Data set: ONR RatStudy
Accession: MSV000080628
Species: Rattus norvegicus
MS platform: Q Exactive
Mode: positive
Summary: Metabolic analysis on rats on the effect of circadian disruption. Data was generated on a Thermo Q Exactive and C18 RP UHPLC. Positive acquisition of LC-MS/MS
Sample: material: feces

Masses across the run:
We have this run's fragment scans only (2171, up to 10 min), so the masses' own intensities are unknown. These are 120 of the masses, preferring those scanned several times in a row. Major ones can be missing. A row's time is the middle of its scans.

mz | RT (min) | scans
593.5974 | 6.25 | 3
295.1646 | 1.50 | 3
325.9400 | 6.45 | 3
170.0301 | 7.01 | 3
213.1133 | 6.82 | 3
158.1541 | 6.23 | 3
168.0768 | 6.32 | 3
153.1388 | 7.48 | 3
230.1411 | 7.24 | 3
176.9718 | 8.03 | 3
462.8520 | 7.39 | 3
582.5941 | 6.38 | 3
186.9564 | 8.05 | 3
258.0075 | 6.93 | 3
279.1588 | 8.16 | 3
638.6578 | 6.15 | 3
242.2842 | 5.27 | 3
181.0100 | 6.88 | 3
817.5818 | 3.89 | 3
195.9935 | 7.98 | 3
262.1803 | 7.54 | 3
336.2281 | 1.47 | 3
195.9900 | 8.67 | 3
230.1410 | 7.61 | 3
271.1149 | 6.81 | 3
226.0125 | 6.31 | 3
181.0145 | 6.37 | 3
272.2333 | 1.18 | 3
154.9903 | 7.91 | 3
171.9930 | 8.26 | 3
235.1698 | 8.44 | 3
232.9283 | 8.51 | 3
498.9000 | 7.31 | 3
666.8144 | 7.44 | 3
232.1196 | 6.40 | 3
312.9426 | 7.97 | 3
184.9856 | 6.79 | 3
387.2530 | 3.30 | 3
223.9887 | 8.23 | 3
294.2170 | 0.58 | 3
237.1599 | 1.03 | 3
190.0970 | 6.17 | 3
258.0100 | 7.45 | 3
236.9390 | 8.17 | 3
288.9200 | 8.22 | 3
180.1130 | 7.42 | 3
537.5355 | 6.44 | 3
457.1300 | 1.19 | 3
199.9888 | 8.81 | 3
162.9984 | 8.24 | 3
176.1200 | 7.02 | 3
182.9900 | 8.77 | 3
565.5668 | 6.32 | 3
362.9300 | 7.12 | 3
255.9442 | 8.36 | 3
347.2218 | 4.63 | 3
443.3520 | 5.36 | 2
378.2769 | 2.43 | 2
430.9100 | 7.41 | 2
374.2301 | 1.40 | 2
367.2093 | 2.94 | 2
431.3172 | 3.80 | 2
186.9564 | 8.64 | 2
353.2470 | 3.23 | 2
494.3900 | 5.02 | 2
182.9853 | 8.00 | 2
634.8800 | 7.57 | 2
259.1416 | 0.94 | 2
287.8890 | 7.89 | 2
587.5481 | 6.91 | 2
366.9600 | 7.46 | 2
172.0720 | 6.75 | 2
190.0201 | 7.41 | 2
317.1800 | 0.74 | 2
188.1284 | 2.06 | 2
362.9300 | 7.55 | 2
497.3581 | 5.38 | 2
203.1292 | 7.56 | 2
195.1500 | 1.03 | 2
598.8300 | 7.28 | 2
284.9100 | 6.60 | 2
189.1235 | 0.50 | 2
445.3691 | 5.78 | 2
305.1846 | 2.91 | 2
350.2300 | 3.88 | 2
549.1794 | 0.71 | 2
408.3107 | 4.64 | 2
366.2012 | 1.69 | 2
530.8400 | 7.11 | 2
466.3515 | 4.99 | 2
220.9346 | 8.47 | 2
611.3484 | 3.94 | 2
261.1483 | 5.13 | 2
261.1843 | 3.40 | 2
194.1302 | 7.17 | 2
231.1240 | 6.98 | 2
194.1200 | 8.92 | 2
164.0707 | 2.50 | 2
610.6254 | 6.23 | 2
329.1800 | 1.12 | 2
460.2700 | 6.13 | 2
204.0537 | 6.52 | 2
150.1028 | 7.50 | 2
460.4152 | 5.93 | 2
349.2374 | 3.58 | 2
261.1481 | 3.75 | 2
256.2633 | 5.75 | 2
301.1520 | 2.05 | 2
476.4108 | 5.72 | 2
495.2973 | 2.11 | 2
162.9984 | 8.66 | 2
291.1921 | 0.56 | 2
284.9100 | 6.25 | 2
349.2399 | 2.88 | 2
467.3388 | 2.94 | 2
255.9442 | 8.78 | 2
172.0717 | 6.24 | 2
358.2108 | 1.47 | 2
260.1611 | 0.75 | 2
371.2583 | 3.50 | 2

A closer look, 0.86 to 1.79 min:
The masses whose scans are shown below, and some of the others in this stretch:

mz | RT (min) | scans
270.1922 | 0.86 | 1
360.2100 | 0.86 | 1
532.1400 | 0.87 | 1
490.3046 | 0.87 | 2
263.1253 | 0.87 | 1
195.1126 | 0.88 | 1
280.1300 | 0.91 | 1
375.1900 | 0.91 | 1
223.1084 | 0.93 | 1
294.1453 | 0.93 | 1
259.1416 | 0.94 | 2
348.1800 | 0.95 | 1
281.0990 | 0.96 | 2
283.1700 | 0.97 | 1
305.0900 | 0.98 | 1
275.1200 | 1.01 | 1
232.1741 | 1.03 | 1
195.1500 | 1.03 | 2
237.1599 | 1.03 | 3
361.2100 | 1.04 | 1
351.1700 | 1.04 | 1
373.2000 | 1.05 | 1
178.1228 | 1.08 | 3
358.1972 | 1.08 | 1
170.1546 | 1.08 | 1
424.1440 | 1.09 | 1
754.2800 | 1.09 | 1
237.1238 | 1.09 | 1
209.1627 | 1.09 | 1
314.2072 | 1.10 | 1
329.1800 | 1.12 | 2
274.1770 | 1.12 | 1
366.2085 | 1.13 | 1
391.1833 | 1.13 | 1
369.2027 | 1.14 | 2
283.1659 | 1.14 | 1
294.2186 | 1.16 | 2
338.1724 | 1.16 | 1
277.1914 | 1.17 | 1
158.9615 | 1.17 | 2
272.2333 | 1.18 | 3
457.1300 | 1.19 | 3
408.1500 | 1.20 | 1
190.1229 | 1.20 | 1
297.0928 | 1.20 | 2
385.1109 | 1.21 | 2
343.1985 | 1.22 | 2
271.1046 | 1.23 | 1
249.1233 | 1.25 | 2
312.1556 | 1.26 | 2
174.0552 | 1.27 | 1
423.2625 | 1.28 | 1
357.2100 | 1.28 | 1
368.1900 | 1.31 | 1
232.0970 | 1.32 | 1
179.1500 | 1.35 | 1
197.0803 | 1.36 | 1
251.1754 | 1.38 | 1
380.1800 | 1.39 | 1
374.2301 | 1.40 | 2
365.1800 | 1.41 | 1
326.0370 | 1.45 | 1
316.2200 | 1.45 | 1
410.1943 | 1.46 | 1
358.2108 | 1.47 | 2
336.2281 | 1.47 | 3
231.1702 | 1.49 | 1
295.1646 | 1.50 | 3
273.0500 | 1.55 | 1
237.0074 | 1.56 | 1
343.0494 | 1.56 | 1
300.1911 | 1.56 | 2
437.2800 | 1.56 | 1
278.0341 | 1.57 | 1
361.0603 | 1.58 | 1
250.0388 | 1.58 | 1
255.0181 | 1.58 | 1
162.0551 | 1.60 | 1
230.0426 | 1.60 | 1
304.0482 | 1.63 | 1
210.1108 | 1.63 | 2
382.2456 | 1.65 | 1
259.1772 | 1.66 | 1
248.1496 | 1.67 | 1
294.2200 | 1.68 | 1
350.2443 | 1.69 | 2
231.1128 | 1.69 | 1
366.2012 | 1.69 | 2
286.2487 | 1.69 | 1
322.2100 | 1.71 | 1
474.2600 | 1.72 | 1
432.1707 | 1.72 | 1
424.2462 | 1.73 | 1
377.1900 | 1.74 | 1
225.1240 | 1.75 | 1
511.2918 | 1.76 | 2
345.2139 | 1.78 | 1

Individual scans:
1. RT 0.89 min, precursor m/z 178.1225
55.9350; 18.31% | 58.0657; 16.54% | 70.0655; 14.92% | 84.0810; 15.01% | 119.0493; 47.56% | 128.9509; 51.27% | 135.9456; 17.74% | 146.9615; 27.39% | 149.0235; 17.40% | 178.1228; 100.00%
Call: Composition C11H16NO+; not identified further.

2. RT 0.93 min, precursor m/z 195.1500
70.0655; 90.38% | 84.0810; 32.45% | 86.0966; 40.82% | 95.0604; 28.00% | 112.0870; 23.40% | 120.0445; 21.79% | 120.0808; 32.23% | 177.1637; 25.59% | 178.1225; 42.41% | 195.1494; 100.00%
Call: Best ion formula, uncertain: C11H19N2O+. This scan alone may not settle the call.
Assigned peaks:
195.1494: C11H19N2O+ precursor
178.1225: C11H16NO+
120.0808: C8H10N+
95.0604: C5H7N2+
86.0966: C5H12N+
84.0810: C5H10N+
70.0655: C4H8N+

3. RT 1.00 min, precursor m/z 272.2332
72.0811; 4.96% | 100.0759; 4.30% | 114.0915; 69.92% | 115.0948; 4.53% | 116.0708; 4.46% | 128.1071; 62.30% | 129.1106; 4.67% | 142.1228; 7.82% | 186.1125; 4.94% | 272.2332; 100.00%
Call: Composition C14H30N3O2+; not identified further.
Assigned peaks:
272.2332: C14H30N3O2+ precursor
142.1228: C8H16NO+
128.1071: C7H14NO+
116.0708: C5H10NO2+
114.0915: C6H12NO+
100.0759: C5H10NO+
72.0811: C4H10N+

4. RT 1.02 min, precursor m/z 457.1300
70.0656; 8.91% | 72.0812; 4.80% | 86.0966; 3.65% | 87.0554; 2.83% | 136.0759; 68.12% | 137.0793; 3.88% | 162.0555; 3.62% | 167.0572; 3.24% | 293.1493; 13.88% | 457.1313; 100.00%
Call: Low-mass fragments fit 86.0966 C5H12N+, 72.0812 C4H10N+, 70.0656 C4H8N+. No confident formula. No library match.

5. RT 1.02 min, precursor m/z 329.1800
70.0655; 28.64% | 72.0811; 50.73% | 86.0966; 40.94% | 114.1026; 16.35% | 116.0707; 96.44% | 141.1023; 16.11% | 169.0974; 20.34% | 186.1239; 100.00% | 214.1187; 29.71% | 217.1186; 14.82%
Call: [M+H]+ of C14H24N4O5; a weak lead is Asn-Val-Pro, CC(C)C(NC(=O)C(N)CC(N)=O)C(=O)N1CCCC1C(=O)O or something close to it. Likely class: Carboxylic acids and derivatives.
Assigned peaks:
217.1186: C9H17N2O4+
214.1187: C9H16N3O3+
186.1239: C8H16N3O2+
169.0974: C8H13N2O2+
141.1023: C7H13N2O+
116.0707: C5H10NO2+
114.1026: C5H12N3+
86.0966: C5H12N+
72.0811: C4H10N+
70.0655: C4H8N+

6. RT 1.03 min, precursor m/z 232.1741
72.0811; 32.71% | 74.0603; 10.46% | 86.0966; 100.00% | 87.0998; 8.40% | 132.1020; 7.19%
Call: C11H23N2O3+; most likely C11H22N2O3 as [M+H]+. No structure assigned. Likely class: Carboxylic acids and derivatives. The selected precursor is its M+1 isotope peak.

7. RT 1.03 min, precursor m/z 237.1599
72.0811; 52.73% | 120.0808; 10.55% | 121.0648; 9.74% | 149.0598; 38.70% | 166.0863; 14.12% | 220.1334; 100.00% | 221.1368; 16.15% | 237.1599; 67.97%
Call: C13H21N2O2+; most likely C13H20N2O2 as [M+H]+. No structure assigned. Likely class: Benzene and substituted derivatives.
Assigned peaks:
237.1599: C13H21N2O2+ precursor
220.1334: C13H18NO2+
166.0863: C9H12NO2+
149.0598: C9H9O2+
121.0648: C8H9O+
120.0808: C8H10N+
72.0811: C4H10N+
Candidates for C13H20N2O2 [M+H]+, with the chance of each:
10% N-(4-aminobutyl)-3-(2-hydroxyphenyl)propanamide, NCCCCNC(=O)CCc1ccccc1O
8% N-(4-aminobutyl)-3-(4-hydroxyphenyl)propanimidic acid, NCCCCNC(=O)CCc1ccc(O)cc1
3% NCCCCNC(=O)CCc1cccc(O)c1 (in silico)
79% other

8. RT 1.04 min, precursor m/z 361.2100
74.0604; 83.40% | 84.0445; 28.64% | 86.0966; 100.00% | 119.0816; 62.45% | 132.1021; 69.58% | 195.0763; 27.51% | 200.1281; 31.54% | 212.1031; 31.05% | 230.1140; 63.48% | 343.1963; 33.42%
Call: C15H29N4O6+; most likely C15H28N4O6 as [M+H]+. No structure assigned.
Assigned peaks:
343.1963: C15H27N4O5+
230.1140: C9H16N3O4+
212.1031: C9H14N3O3+
200.1281: C10H18NO3+
195.0763: C9H11N2O3+
132.1021: C6H14NO2+
119.0816: C4H11N2O2+
86.0966: C5H12N+
84.0445: C4H6NO+
74.0604: C3H8NO+

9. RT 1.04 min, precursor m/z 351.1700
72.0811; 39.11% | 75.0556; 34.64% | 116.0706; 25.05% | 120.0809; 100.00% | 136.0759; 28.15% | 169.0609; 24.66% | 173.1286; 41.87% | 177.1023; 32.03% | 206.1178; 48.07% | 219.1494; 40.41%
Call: Low-mass fragments fit 169.0609 C7H9N2O3+, 120.0809 C8H10N+, 116.0706 C5H10NO2+, 75.0556 C2H7N2O+, 72.0811 C4H10N+. Commonly read as 120.0809 (phenylalanine immonium), though other structures fit. No confident formula. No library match.

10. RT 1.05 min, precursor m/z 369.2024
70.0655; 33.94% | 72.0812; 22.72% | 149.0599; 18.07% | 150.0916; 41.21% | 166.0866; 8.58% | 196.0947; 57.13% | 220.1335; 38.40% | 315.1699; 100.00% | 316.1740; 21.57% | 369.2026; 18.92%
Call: Losses from the precursor: 3 H2O to 315.1699. Low-mass fragments fit 72.0812 C4H10N+, 70.0655 C4H8N+. Commonly read as 70.0655 (proline immonium), though other structures fit. Formula candidates: C18H29N2O6+ 0.32. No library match.

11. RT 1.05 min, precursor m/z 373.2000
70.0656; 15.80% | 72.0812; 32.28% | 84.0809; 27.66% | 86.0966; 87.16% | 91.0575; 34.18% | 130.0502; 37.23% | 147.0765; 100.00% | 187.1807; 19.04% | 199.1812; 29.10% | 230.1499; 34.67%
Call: Low-mass fragments fit 147.0765 C5H11N2O3+, 130.0502 C5H8NO3+, 86.0966 C5H12N+, 84.0809 C5H10N+, 72.0812 C4H10N+, 70.0656 C4H8N+. Commonly read as 86.0966 (leucine or isoleucine immonium), 84.0809 (lysine or pipecolate immonium), 70.0656 (proline immonium), though other structures fit. No confident formula. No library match.

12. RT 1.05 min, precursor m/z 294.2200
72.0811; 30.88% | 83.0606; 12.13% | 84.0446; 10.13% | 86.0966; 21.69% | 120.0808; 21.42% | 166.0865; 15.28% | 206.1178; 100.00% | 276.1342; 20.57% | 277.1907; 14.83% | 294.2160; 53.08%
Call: C16H28N3O2+; most likely C16H27N3O2 as [M+H]+. No structure assigned.
Assigned peaks:
294.2160: C16H28N3O2+ precursor
277.1907: C16H25N2O2+
206.1178: C12H16NO2+
166.0865: C9H12NO2+
120.0808: C8H10N+
86.0966: C5H12N+
84.0446: C4H6NO+
83.0606: C4H7N2+
72.0811: C4H10N+
Candidates for C16H27N3O2 [M+H]+, with the chance of each:
6% NCCCCNCCCNC(=O)CCc1ccc(O)cc1 (in silico)
5% NCCCCNCCCNC(=O)CCc1ccccc1O (in silico)
89% other

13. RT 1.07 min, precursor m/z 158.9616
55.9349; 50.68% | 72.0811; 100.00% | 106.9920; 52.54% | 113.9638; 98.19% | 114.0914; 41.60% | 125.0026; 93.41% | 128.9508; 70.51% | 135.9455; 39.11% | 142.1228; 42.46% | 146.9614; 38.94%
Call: Reads as salt cluster ion.

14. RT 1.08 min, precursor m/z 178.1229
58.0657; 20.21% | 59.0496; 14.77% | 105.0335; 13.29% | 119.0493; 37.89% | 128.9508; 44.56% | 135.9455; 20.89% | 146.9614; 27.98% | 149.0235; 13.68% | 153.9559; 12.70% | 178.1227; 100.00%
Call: Composition C11H16NO+; not identified further.

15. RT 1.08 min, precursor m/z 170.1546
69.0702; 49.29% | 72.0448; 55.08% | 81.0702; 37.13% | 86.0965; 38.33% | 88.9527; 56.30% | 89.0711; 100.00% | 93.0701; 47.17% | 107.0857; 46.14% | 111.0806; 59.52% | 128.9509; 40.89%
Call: C10H20NO+; most likely C10H19NO as [M+H]+. No structure assigned.
Assigned peaks:
111.0806: C7H11O+
107.0857: C8H11+
93.0701: C7H9+
86.0965: C5H12N+
81.0702: C6H9+
72.0448: C3H6NO+
69.0702: C5H9+

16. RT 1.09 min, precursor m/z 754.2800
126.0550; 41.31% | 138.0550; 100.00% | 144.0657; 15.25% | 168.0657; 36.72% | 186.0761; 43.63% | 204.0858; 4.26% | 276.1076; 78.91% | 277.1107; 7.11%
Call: Low-mass fragments fit 144.0657 C6H10NO3+. Formula candidates: C31H48NO20+ 0.31. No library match.

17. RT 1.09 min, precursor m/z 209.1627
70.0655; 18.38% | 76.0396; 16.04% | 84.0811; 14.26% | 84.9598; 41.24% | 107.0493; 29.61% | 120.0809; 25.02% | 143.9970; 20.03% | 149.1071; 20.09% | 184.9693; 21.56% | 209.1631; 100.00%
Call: Composition C10H22N2NaO+; not identified further. This ion alone may not settle the call.

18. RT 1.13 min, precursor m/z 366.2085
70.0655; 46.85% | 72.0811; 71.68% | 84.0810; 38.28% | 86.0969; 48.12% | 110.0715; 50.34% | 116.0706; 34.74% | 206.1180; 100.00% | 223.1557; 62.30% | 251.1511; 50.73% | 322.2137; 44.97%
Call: Low-mass fragments fit 116.0706 C5H10NO2+, 86.0969 C5H12N+, 84.0810 C5H10N+, 72.0811 C4H10N+, 70.0655 C4H8N+. Commonly read as 86.0969 (leucine or isoleucine immonium), 84.0810 (lysine or pipecolate immonium), 70.0655 (proline immonium), though other structures fit. No confident formula. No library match.

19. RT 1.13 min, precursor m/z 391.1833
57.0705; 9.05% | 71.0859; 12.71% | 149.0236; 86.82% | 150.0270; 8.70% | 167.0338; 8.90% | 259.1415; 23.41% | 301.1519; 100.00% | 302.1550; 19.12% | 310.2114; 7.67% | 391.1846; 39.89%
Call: Losses from the precursor: C5H8O4 to 259.1415. Low-mass fragments fit 71.0859 C5H11+, 57.0705 C4H9+. No confident formula. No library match.

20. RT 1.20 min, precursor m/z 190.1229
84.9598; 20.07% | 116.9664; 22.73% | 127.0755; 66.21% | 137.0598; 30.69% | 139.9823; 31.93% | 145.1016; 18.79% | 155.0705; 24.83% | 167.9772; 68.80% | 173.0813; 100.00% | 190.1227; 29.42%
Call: Best ion formula, uncertain: C12H16NO+. Some main peaks are unassigned, so the spectrum may be mixed.

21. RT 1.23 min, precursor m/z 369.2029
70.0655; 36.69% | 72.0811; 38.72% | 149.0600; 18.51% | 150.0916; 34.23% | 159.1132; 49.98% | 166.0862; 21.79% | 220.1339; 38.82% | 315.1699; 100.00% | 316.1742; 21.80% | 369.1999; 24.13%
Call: Losses from the precursor: 3 H2O to 315.1699. Low-mass fragments fit 72.0811 C4H10N+, 70.0655 C4H8N+. Commonly read as 70.0655 (proline immonium), though other structures fit. Formula candidates: C18H29N2O6+ 0.22. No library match.

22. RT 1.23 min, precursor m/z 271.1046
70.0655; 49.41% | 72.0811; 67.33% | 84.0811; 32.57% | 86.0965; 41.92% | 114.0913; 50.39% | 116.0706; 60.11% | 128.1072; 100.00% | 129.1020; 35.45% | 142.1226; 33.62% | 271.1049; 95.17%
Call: Formula candidates: C10H15N4O5+ 0.57. If right, neutral C10H14N4O5, [M+H]+. If C10H15N4O5+: fragments: 129.1020 C6H13N2O+, 128.1072 C7H14NO+, 116.0706 C5H10NO2+, 114.0913 C6H12NO+, 86.0965 C5H12N+, 84.0811 C5H10N+, 72.0811 C4H10N+, 70.0655 C4H8N+. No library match.

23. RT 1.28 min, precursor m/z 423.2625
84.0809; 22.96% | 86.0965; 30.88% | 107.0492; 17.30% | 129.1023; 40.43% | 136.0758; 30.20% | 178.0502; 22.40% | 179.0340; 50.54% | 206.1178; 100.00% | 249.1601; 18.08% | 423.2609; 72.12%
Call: Low-mass fragments fit 86.0965 C5H12N+, 84.0809 C5H10N+. Commonly read as 86.0965 (leucine or isoleucine immonium), 84.0809 (lysine or pipecolate immonium), though other structures fit. No confident formula. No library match.

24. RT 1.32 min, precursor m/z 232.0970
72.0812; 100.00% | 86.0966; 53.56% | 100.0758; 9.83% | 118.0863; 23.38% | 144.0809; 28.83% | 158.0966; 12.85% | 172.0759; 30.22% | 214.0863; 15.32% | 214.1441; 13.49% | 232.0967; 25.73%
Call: Composition C13H14NO3+; not identified further.

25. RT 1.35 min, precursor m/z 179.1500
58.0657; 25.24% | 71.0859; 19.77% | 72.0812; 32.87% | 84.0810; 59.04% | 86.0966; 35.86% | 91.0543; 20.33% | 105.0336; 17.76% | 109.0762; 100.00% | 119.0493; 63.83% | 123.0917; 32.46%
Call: Low-mass fragments fit 72.0812 C4H10N+, 58.0657 C3H8N+. No confident formula. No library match.

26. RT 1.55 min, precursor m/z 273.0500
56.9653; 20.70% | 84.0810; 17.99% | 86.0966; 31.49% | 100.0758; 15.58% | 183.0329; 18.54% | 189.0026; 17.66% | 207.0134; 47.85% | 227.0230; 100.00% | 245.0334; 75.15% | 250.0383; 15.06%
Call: No confident formula. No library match.

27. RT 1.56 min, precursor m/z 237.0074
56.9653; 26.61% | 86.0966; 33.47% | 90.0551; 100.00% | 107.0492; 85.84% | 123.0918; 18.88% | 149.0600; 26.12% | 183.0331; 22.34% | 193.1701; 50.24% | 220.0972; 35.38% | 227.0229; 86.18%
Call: No confident formula. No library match.

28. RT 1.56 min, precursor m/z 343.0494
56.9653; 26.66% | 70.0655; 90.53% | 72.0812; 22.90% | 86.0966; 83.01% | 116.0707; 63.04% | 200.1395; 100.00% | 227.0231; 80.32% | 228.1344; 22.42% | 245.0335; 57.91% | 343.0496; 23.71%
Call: Low-mass fragments fit 116.0707 C5H10NO2+, 86.0966 C5H12N+, 72.0812 C4H10N+, 70.0655 C4H8N+. Commonly read as 86.0966 (leucine or isoleucine immonium), 70.0655 (proline immonium), though other structures fit. No confident formula. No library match.

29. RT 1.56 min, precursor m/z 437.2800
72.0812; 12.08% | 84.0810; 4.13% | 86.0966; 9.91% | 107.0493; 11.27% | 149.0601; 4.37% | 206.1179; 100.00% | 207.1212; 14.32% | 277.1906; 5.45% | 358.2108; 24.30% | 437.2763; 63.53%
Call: Low-mass fragments fit 86.0966 C5H12N+, 72.0812 C4H10N+. No confident formula. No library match.

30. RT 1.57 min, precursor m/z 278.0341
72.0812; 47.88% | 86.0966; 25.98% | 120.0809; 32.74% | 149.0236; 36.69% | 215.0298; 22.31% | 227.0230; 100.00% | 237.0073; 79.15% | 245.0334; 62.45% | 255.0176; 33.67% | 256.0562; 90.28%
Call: Low-mass fragments fit 120.0809 C8H10N+, 72.0812 C4H10N+. Commonly read as 120.0809 (phenylalanine immonium), though other structures fit. No confident formula. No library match.

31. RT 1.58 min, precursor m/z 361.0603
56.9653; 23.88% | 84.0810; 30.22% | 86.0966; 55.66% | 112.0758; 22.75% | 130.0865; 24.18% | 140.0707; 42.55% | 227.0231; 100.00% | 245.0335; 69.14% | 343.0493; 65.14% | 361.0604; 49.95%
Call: Losses from the precursor: H2O to 343.0493. Low-mass fragments fit 86.0966 C5H12N+, 84.0810 C5H10N+. Commonly read as 86.0966 (leucine or isoleucine immonium), 84.0810 (lysine or pipecolate immonium), though other structures fit. Formula candidates: C15H13N4O5S+ 0.39. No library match.

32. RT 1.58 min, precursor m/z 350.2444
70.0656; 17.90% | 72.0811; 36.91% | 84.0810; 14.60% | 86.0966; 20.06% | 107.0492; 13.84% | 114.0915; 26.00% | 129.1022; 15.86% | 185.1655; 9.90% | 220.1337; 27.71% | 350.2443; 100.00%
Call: Formula candidates: C19H32N3O3+ 0.53. If right, neutral C19H31N3O3, [M+H]+. If C19H32N3O3+: fragment formulas: 220.1337 C13H18NO2+, 185.1655 C10H21N2O+, 129.1022 C6H13N2O+, 114.0915 C6H12NO+, 107.0492 C7H7O+, 86.0966 C5H12N+, 84.0810 C5H10N+, 72.0811 C4H10N+, 70.0656 C4H8N+. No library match.

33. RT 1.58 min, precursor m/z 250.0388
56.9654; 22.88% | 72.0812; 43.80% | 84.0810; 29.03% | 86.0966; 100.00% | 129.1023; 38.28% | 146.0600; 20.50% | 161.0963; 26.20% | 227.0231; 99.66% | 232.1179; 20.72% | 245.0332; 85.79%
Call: Low-mass fragments fit 84.0810 C5H10N+, 72.0812 C4H10N+. Commonly read as 84.0810 (lysine or pipecolate immonium), though other structures fit. No confident formula. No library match.

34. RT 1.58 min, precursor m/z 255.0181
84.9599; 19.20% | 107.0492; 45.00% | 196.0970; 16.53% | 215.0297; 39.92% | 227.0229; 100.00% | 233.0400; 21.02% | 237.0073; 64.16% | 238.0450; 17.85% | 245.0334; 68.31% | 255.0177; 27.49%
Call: Reads as calcium adduct ion (CaC6H14NO5Cl+).

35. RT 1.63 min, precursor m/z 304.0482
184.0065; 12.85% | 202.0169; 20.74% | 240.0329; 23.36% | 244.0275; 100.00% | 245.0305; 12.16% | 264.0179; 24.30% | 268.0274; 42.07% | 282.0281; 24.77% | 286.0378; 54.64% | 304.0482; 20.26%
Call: Losses from the precursor: H2O to 286.0378, 2 H2O to 268.0274, C2H4O2 to 244.0275, CH2O2 + H2O to 240.0329. Formula candidates: C11H14NO7S+ 0.77. If right, neutral C11H13NO7S, [M+H]+. If C11H14NO7S+: fragments: 286.0378 C11H12NO6S+, 268.0274 C11H10NO5S+, 264.0179 C8H10NO7S+, 244.0275 C9H10NO5S+, 240.0329 C10H10NO4S+, 202.0169 C7H8NO4S+, 184.0065 C7H6NO3S+. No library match.

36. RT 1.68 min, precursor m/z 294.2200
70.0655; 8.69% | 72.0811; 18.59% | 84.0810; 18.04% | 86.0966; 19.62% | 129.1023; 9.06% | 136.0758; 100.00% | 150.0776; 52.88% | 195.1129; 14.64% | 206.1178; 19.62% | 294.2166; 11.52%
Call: Low-mass fragments fit 86.0966 C5H12N+, 84.0810 C5H10N+, 72.0811 C4H10N+, 70.0655 C4H8N+. Commonly read as 86.0966 (leucine or isoleucine immonium), 84.0810 (lysine or pipecolate immonium), though other structures fit. No confident formula. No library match.

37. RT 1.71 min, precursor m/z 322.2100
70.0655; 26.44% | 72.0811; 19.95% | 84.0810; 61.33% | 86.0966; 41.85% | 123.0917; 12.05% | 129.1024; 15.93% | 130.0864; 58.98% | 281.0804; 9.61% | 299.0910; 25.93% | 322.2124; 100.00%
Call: Low-mass fragments fit 123.0917 C7H11N2+, 86.0966 C5H12N+, 84.0810 C5H10N+, 72.0811 C4H10N+, 70.0655 C4H8N+. Commonly read as 86.0966 (leucine or isoleucine immonium), 84.0810 (lysine or pipecolate immonium), 70.0655 (proline immonium), though other structures fit. No confident formula. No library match.

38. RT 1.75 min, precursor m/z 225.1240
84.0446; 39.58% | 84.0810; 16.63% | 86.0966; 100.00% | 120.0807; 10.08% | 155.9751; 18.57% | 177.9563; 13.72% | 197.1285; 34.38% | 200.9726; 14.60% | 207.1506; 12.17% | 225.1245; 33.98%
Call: Best ion formula, uncertain: C11H17N2O3+.
Assigned peaks:
225.1245: C11H17N2O3+ precursor
197.1285: C10H17N2O2+
120.0807: C8H10N+
86.0966: C5H12N+
84.0810: C5H10N+
84.0446: C4H6NO+
Candidates for C11H18N2O4 [M+H-H2O]+, with the chance of each:
10% Pyroglutamylleucine, CC(C)CC(NC(=O)C1CCC(=O)N1)C(=O)O
90% other

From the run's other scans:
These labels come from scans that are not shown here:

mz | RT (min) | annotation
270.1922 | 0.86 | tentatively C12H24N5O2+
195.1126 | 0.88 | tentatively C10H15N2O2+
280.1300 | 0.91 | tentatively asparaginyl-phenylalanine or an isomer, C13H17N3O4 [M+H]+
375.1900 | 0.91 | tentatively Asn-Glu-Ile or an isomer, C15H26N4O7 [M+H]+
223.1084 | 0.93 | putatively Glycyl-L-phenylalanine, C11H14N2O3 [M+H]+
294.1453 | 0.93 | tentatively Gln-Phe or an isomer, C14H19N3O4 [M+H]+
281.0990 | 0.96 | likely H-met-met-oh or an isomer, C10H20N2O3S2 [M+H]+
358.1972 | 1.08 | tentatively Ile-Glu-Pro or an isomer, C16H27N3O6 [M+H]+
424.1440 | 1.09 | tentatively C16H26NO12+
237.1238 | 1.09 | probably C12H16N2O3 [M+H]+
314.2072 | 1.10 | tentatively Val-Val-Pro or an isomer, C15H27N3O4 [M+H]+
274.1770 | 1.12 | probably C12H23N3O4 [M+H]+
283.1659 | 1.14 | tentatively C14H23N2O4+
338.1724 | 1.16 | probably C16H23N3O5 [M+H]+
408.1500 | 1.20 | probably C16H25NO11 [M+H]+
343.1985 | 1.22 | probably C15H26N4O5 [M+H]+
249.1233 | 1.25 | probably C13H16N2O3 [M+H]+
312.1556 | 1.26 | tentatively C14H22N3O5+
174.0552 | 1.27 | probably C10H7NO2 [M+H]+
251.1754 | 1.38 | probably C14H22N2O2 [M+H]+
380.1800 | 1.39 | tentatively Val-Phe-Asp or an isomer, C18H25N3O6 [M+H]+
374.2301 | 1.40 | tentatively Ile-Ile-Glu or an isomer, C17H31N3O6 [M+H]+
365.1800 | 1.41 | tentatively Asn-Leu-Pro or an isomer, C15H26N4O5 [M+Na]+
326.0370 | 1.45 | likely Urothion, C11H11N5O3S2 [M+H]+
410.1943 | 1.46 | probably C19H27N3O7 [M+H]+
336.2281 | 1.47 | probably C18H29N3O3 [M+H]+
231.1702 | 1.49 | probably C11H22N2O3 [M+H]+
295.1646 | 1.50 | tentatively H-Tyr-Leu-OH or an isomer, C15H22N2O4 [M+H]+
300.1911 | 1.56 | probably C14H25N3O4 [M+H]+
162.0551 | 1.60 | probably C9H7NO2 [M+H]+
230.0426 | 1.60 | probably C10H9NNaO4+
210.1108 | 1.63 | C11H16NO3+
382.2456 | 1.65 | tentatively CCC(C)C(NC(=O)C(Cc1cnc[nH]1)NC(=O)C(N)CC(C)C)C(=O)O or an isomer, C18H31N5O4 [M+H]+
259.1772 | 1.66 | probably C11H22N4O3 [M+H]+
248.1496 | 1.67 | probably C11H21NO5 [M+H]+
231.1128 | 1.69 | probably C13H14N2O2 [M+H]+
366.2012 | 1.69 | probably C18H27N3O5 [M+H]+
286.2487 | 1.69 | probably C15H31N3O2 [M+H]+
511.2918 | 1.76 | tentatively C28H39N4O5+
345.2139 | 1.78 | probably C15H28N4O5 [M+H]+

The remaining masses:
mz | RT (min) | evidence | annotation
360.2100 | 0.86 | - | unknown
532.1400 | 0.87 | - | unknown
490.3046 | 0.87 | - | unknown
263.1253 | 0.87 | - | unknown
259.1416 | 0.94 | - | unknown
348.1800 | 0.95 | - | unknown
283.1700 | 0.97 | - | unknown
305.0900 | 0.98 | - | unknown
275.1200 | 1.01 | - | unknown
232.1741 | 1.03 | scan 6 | perhaps an isotope peak of C11H23N2O3+
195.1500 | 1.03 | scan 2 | tentatively C11H19N2O+
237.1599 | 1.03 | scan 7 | probably C13H20N2O2 [M+H]+
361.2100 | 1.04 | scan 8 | probably C15H28N4O6 [M+H]+
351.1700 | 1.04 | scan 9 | unknown
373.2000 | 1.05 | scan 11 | unknown
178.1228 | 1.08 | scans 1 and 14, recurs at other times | probably C11H16NO+ (perhaps background, or a peak's tail)
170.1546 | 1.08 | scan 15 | probably C10H19NO [M+H]+
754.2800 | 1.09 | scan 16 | unknown
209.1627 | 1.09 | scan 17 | probably C10H22N2NaO+
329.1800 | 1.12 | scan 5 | tentatively Asn-Val-Pro or an isomer, C14H24N4O5 [M+H]+
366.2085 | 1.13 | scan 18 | unknown
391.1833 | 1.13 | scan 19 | unknown
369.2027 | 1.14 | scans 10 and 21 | unknown
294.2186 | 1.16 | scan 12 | probably C16H27N3O2 [M+H]+
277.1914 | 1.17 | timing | probably [M+H-NH3]+ of the molecule that gives 294.2186 (C16H27N3O2)
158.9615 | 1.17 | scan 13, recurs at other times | probably a salt cluster ion (perhaps background, or a peak's tail)
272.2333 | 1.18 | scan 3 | C14H30N3O2+
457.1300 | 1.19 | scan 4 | unknown
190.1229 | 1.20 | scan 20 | tentatively C12H16NO+ (the spectrum may be mixed)
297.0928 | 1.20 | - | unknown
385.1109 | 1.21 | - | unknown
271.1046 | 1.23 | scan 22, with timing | probably [M+Na]+ of the molecule that gives 249.1233 (C13H16N2O3)
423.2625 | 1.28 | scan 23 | unknown
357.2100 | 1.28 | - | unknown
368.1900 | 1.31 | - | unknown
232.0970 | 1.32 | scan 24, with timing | probably [M+H-NH3]+ of the molecule that gives 249.1233 (C13H16N2O3)
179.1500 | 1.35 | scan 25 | unknown
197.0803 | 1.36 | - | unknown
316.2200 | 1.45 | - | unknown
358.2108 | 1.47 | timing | probably [M+Na]+ of the molecule that gives 336.2281 (C18H29N3O3)
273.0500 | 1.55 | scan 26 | unknown
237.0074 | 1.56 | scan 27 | unknown
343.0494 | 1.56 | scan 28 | unknown
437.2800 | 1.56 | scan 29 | unknown
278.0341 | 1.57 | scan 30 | unknown
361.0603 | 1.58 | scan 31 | unknown
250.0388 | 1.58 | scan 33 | unknown
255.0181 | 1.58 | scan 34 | probably a calcium adduct ion
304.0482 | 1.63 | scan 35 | unknown
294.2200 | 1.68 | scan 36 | unknown
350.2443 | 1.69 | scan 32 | unknown
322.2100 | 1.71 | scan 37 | unknown
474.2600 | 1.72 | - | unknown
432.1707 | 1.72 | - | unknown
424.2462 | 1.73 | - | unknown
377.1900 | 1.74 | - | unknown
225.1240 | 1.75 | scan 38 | tentatively C11H17N2O3+

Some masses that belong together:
- At 1.16 min, 2 masses probably come from one molecule, C16H27N3O2: 294.2186 [M+H]+ and 277.1914 [M+H-NH3]+.
- At 1.25 min, 3 masses probably come from one molecule, C13H16N2O3: 249.1233 [M+H]+, 271.1046 [M+Na]+ and 232.0970 [M+H-NH3]+.
- At 1.47 min, 2 masses probably come from one molecule, C18H29N3O3: 336.2281 [M+H]+ and 358.2108 [M+Na]+.